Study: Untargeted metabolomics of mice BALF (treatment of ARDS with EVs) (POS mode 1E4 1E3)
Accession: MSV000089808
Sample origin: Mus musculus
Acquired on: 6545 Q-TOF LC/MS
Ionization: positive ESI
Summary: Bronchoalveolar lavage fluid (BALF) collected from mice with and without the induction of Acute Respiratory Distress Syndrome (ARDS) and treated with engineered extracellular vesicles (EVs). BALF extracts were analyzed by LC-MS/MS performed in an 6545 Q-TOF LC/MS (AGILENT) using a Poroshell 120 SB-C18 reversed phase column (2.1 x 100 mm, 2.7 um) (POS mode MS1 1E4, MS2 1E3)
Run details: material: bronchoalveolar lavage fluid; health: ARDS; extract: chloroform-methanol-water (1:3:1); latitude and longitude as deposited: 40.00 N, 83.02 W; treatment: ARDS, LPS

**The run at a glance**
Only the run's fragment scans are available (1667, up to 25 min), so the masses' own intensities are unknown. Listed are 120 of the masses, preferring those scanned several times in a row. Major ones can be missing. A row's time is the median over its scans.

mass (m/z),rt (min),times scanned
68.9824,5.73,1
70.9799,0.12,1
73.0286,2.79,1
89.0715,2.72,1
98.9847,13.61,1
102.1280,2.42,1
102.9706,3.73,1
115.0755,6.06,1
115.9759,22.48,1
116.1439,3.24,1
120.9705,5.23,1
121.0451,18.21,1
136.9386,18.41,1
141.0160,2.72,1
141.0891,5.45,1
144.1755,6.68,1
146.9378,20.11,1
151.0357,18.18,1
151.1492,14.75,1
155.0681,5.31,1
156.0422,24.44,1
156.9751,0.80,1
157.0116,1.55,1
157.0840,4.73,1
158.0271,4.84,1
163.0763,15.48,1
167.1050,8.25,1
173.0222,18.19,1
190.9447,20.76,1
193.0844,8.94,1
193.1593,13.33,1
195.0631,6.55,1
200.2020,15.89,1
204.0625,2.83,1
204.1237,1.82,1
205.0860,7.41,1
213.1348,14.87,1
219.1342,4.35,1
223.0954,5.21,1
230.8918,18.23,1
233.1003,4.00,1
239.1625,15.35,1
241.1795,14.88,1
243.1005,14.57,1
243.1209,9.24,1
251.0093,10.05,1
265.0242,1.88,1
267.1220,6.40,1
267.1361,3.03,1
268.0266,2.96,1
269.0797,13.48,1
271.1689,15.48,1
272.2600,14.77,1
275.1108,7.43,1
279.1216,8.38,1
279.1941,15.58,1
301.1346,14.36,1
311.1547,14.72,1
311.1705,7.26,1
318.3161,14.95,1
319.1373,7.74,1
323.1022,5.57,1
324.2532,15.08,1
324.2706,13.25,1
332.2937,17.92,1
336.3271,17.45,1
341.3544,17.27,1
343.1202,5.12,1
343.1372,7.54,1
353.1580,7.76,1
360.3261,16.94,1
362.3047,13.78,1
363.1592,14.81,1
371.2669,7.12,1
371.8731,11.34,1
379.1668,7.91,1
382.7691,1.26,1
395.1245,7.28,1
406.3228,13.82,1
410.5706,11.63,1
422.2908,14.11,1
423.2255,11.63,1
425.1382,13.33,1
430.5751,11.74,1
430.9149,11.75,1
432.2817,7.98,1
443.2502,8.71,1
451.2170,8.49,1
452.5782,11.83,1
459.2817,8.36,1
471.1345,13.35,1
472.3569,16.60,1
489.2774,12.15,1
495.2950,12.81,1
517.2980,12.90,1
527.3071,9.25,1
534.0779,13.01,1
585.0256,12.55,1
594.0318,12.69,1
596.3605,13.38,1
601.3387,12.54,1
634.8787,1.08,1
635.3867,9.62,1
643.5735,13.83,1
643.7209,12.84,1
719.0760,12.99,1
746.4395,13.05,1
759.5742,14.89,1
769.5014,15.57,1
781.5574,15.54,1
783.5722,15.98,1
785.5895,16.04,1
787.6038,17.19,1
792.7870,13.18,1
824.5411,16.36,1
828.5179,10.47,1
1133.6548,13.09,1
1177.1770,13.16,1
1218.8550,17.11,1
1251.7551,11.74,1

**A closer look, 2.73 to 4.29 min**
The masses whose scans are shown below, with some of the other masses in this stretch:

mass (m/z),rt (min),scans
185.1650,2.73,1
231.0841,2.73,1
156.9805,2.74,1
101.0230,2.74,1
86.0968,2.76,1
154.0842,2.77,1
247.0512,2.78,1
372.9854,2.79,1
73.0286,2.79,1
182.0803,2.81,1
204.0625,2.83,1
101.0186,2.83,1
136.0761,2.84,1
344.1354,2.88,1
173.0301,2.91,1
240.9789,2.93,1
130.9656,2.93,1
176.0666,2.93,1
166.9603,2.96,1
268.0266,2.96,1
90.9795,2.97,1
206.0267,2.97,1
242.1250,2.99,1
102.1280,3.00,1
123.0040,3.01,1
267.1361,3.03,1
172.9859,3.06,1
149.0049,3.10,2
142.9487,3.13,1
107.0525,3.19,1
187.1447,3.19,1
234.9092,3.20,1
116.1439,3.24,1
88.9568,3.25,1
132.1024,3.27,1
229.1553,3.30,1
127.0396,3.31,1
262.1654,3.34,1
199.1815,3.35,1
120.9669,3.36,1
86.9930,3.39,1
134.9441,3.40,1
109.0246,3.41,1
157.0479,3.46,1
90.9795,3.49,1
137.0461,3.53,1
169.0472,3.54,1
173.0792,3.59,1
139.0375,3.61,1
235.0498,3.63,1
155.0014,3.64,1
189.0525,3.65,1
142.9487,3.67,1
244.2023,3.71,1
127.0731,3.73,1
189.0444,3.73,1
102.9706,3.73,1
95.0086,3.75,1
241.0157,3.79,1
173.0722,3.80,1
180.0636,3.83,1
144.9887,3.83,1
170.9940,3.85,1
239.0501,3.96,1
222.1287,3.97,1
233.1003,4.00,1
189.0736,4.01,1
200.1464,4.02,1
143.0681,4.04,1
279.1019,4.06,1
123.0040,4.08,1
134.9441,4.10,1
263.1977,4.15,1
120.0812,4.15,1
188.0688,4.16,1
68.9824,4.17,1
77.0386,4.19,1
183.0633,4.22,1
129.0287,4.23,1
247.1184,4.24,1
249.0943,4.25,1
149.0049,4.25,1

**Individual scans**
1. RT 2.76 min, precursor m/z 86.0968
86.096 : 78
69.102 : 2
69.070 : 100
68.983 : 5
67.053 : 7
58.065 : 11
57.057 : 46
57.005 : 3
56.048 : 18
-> C5H12N+; most likely C5H11N as [M+H]+. No structure assigned. Confidence 0.82.
Peak formulas, by exact mass:
  86.096 C5H12N+ (precursor)
  69.070 C5H9+ (loss of NH3)
  58.065 C3H8N+ (loss of C2H4)

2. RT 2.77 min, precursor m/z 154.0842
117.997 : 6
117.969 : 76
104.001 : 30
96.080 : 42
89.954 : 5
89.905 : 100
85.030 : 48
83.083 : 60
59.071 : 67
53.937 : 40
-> The ion is C6H13NNaO2+. This ion alone may not settle the call. Some main peaks are unassigned, so the spectrum may be mixed.

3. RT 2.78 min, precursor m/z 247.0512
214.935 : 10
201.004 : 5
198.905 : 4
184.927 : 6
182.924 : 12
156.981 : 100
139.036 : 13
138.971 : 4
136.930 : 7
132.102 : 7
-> Likely inorganic or metal-containing ion. Confidence 0.65.

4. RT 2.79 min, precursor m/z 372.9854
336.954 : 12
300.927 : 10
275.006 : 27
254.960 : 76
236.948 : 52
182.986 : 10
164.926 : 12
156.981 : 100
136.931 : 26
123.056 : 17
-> Likely inorganic or metal-containing ion. Confidence 0.80.

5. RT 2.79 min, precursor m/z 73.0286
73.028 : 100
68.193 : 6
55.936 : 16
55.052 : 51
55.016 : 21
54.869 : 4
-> The ion is C3H5O2+. Possibly formed in the source.

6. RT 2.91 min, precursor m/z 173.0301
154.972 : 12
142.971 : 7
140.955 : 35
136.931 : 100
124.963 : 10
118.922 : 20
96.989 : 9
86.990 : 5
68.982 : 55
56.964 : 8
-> Likely inorganic or metal-containing ion. Confidence 0.80.

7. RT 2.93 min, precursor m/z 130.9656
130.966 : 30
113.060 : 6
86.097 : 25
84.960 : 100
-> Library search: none. Formula: undetermined. Mass differences fit CH2O2 to 84.960.

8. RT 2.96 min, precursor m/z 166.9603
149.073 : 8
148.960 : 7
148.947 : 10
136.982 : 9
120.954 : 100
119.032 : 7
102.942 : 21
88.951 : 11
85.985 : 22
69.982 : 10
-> Likely inorganic or metal-containing ion. Confidence 0.65.

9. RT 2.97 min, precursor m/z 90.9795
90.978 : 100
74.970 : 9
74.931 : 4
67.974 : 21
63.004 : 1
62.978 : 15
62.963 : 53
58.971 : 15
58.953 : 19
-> Likely inorganic or metal-containing ion. Confidence 0.80.

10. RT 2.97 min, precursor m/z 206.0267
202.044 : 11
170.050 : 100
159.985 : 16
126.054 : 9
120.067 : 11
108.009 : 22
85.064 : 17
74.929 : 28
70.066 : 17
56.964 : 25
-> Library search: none. Formula: undetermined. Mass differences fit HCl to 170.050, C2H6O to 159.985.

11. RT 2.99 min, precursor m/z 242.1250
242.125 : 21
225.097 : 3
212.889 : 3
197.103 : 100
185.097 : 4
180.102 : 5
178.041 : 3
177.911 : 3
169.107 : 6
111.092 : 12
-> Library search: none. Tentative formulas, best first: C8H20NO7+ 0.11. Mass differences fit CH3NO to 197.103.

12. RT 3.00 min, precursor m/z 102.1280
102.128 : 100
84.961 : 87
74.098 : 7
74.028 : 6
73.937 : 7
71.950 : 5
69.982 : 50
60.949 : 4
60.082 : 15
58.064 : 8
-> The ion is C6H16N+. Some main peaks are unassigned, so the spectrum may be mixed.

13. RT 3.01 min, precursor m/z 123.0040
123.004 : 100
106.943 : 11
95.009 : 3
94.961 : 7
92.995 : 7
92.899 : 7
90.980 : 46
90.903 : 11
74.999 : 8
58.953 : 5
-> Likely inorganic or metal-containing ion. Confidence 0.80.

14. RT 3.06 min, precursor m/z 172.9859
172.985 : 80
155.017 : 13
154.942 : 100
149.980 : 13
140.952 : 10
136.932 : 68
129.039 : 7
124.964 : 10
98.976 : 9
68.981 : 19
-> Likely inorganic or metal-containing ion. Confidence 0.80.

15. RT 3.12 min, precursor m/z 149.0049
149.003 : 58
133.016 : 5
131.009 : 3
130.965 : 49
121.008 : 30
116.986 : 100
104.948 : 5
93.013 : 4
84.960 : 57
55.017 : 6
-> Likely inorganic or metal-containing ion. Confidence 0.80.

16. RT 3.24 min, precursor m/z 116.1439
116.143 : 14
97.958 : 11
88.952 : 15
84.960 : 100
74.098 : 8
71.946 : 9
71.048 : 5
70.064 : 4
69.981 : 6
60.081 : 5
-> Tentative composition C7H18N+. This spectrum alone may not be enough to confirm it. Some main peaks are unassigned, so the spectrum may be mixed.

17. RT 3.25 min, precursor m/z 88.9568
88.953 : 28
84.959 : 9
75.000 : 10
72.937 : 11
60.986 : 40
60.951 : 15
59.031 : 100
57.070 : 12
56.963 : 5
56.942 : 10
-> Likely inorganic or metal-containing ion. Confidence 0.65.

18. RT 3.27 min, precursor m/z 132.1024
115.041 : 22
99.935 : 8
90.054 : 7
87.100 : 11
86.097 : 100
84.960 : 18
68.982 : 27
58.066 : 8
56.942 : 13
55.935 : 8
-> C6H14NO2+; most likely C6H13NO2 as [M+H]+. No structure assigned. Confidence 0.81. Likely class: Carboxylic acids and derivatives.
Structure candidates for C6H13NO2 [M+H]+, most likely first:
  Leucine, CC(C)CC(N)C(=O)O, p=0.06
  Isoleucine, CCC(C)C(N)C(=O)O, p=0.05
  Norleucine, CCCCC(N)C(=O)O, p=0.03
  not listed, p=0.86
Peak formulas, by exact mass:
  86.097 C5H12N+ (loss of CH2O2)

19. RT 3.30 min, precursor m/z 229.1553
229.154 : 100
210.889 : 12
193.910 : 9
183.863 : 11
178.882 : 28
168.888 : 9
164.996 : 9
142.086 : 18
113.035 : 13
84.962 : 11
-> Tentative composition C11H21N2O3+. This spectrum alone may not be enough to confirm it.

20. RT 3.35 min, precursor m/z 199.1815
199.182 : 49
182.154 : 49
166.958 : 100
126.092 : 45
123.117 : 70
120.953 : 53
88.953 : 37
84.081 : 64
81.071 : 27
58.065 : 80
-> The ion is C11H23N2O+. Some main peaks are unassigned, so the spectrum may be mixed.

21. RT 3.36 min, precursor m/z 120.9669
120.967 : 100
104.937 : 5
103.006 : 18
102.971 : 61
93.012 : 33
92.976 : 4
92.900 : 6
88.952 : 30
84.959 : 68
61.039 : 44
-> Likely inorganic or metal-containing ion. Confidence 0.80.

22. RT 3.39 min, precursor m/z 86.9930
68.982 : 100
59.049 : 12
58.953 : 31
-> Likely inorganic or metal-containing ion. A better scan would help confirm this. Confidence 0.78.

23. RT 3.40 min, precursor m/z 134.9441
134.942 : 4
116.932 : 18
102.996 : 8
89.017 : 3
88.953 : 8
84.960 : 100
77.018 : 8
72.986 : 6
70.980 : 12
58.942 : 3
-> Likely inorganic or metal-containing ion. Confidence 0.80.

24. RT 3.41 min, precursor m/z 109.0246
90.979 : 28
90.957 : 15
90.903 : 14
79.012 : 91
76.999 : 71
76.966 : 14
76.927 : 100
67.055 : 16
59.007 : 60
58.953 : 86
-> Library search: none. Formula: undetermined. Mass differences fit CH4O to 76.999.

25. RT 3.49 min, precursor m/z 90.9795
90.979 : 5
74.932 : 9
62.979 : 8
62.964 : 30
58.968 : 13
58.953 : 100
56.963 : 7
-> Likely inorganic or metal-containing ion. Confidence 0.80.

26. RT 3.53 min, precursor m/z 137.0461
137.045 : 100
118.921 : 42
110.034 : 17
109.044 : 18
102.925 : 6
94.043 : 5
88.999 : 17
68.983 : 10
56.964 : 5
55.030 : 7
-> Tentative composition C5H5N4O+. This spectrum alone may not be enough to confirm it.

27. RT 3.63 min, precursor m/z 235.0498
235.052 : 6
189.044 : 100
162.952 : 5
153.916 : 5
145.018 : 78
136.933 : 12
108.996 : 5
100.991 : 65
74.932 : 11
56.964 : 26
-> Probably not a sample metabolite as such: calcium adduct ion, CaC7H15O6+. Confidence 0.58.

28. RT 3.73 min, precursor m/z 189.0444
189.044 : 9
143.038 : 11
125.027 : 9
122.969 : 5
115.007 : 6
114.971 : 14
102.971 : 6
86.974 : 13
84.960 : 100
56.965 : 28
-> Probably not a sample metabolite as such: calcium adduct ion, CaC6H13O4+. Confidence 0.72.

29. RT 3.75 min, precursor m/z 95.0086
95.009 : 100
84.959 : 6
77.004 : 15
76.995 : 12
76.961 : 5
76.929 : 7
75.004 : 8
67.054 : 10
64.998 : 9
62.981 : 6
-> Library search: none. Formula: undetermined. Mass differences fit CH2O to 64.998.

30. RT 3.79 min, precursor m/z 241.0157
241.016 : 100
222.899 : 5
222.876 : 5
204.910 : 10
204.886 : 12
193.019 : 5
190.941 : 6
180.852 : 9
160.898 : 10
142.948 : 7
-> Likely inorganic or metal-containing ion. Confidence 0.65.

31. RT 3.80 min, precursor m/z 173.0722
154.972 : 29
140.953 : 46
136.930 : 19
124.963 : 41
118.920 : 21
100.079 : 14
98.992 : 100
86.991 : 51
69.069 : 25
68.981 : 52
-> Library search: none. Formula: undetermined.

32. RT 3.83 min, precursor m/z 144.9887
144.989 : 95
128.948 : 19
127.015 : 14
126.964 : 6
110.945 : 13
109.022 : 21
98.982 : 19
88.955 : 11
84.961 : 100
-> Likely inorganic or metal-containing ion. Confidence 0.80.

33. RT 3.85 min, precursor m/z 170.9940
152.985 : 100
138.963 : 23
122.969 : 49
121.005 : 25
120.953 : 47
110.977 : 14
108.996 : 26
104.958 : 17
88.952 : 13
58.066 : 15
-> Likely inorganic or metal-containing ion. Confidence 0.80.

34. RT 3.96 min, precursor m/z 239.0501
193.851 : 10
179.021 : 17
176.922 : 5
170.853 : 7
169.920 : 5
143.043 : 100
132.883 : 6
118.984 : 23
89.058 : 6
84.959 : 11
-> Likely inorganic or metal-containing ion. Confidence 0.65.

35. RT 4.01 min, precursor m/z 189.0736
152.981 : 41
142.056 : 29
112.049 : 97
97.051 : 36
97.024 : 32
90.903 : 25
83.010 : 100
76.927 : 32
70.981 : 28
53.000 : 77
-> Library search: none. Formula: undetermined.

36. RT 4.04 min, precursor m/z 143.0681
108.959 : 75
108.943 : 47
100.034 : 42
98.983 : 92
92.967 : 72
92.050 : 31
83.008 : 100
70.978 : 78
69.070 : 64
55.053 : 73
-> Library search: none. Formula: undetermined.

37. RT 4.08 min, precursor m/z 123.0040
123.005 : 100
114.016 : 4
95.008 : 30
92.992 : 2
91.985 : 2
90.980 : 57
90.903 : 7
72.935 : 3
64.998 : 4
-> Likely inorganic or metal-containing ion. Confidence 0.80.

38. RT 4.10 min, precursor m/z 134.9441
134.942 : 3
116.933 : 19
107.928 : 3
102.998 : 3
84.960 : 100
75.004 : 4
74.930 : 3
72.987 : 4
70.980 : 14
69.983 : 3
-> Likely inorganic or metal-containing ion. Confidence 0.80.

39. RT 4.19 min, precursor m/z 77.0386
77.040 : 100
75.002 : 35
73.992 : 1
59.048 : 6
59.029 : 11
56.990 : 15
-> Tentative composition C6H5+. A better scan would help confirm this.

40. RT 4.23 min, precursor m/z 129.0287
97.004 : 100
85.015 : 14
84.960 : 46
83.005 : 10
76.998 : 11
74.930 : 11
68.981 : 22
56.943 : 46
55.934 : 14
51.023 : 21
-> Likely inorganic or metal-containing ion. A better scan would help confirm this. Confidence 0.78.

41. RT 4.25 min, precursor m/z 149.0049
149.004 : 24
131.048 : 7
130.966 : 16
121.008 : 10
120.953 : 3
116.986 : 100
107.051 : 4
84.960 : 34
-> Likely inorganic or metal-containing ion. Confidence 0.80.

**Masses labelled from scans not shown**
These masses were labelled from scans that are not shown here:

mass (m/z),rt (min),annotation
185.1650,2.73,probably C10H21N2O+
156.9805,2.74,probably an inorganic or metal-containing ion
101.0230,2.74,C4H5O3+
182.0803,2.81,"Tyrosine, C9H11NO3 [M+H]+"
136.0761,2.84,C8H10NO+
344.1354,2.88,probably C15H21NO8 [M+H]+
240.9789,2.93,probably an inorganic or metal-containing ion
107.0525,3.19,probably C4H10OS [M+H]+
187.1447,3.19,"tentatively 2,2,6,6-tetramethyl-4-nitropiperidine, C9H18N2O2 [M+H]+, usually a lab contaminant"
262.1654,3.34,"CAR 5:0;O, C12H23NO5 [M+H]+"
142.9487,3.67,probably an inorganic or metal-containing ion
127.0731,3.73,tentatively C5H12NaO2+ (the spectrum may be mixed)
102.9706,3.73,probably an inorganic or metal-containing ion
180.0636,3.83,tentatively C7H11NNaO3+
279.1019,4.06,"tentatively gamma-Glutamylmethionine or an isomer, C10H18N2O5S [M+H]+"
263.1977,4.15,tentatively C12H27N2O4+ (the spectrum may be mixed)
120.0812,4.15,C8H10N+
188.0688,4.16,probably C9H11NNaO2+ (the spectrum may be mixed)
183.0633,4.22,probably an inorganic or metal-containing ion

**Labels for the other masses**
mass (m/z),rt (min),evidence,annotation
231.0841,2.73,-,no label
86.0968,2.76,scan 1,probably C5H11N [M+H]+
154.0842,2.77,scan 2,probably C6H13NNaO2+ (the spectrum may be mixed)
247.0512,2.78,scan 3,probably an inorganic or metal-containing ion
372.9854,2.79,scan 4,probably an inorganic or metal-containing ion
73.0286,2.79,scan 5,probably C3H5O2+
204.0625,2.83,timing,probably [M+Na]+ of the molecule that gives 182.0803 (Tyrosine)
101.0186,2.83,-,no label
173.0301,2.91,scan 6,probably an inorganic or metal-containing ion
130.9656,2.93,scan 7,no label
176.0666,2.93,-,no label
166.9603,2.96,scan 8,probably an inorganic or metal-containing ion
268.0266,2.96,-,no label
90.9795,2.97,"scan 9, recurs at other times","probably an inorganic or metal-containing ion (perhaps background, or a peak's tail)"
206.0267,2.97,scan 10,no label
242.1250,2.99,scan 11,no label
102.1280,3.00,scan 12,probably C6H16N+ (the spectrum may be mixed)
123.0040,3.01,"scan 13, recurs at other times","probably an inorganic or metal-containing ion (perhaps background, or a peak's tail)"
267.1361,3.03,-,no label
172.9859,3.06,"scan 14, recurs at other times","probably an inorganic or metal-containing ion (perhaps background, or a peak's tail)"
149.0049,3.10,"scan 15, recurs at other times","probably an inorganic or metal-containing ion (perhaps background, or a peak's tail)"
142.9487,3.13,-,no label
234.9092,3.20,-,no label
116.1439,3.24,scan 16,tentatively C7H18N+ (the spectrum may be mixed)
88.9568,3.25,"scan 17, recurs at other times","probably an inorganic or metal-containing ion (perhaps background, or a peak's tail)"
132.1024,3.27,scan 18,probably C6H13NO2 [M+H]+
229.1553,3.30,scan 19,tentatively C11H21N2O3+
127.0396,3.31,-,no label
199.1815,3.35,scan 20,probably C11H23N2O+ (the spectrum may be mixed)
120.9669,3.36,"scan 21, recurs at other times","probably an inorganic or metal-containing ion (perhaps background, or a peak's tail)"
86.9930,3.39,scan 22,probably an inorganic or metal-containing ion
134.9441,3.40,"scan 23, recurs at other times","probably an inorganic or metal-containing ion (perhaps background, or a peak's tail)"
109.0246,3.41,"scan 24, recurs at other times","no label (perhaps background, or a peak's tail)"
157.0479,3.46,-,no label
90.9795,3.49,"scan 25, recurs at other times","probably an inorganic or metal-containing ion (perhaps background, or a peak's tail)"
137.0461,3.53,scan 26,tentatively C5H5N4O+
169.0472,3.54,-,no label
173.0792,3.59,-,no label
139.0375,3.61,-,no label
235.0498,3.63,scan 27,probably a calcium adduct ion
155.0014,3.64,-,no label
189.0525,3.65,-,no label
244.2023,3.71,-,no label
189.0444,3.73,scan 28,probably a calcium adduct ion
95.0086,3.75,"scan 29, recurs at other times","no label (perhaps background, or a peak's tail)"
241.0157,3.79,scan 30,probably an inorganic or metal-containing ion
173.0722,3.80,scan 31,no label
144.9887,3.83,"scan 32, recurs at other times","probably an inorganic or metal-containing ion (perhaps background, or a peak's tail)"
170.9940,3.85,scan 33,probably an inorganic or metal-containing ion
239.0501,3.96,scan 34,probably an inorganic or metal-containing ion
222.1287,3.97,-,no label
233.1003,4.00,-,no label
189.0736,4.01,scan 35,no label
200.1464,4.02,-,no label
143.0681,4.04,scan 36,no label
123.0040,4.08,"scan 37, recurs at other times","probably an inorganic or metal-containing ion (perhaps background, or a peak's tail)"
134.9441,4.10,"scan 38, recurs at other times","probably an inorganic or metal-containing ion (perhaps background, or a peak's tail)"
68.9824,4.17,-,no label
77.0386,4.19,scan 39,tentatively C6H5+
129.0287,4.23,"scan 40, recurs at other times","probably an inorganic or metal-containing ion (perhaps background, or a peak's tail)"
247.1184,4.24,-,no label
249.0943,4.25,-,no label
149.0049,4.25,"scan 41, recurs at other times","probably an inorganic or metal-containing ion (perhaps background, or a peak's tail)"

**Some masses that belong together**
- At 2.81 min, 2 masses probably come from one molecule, Tyrosine (C9H11NO3): 182.0803 [M+H]+ and 204.0625 [M+Na]+.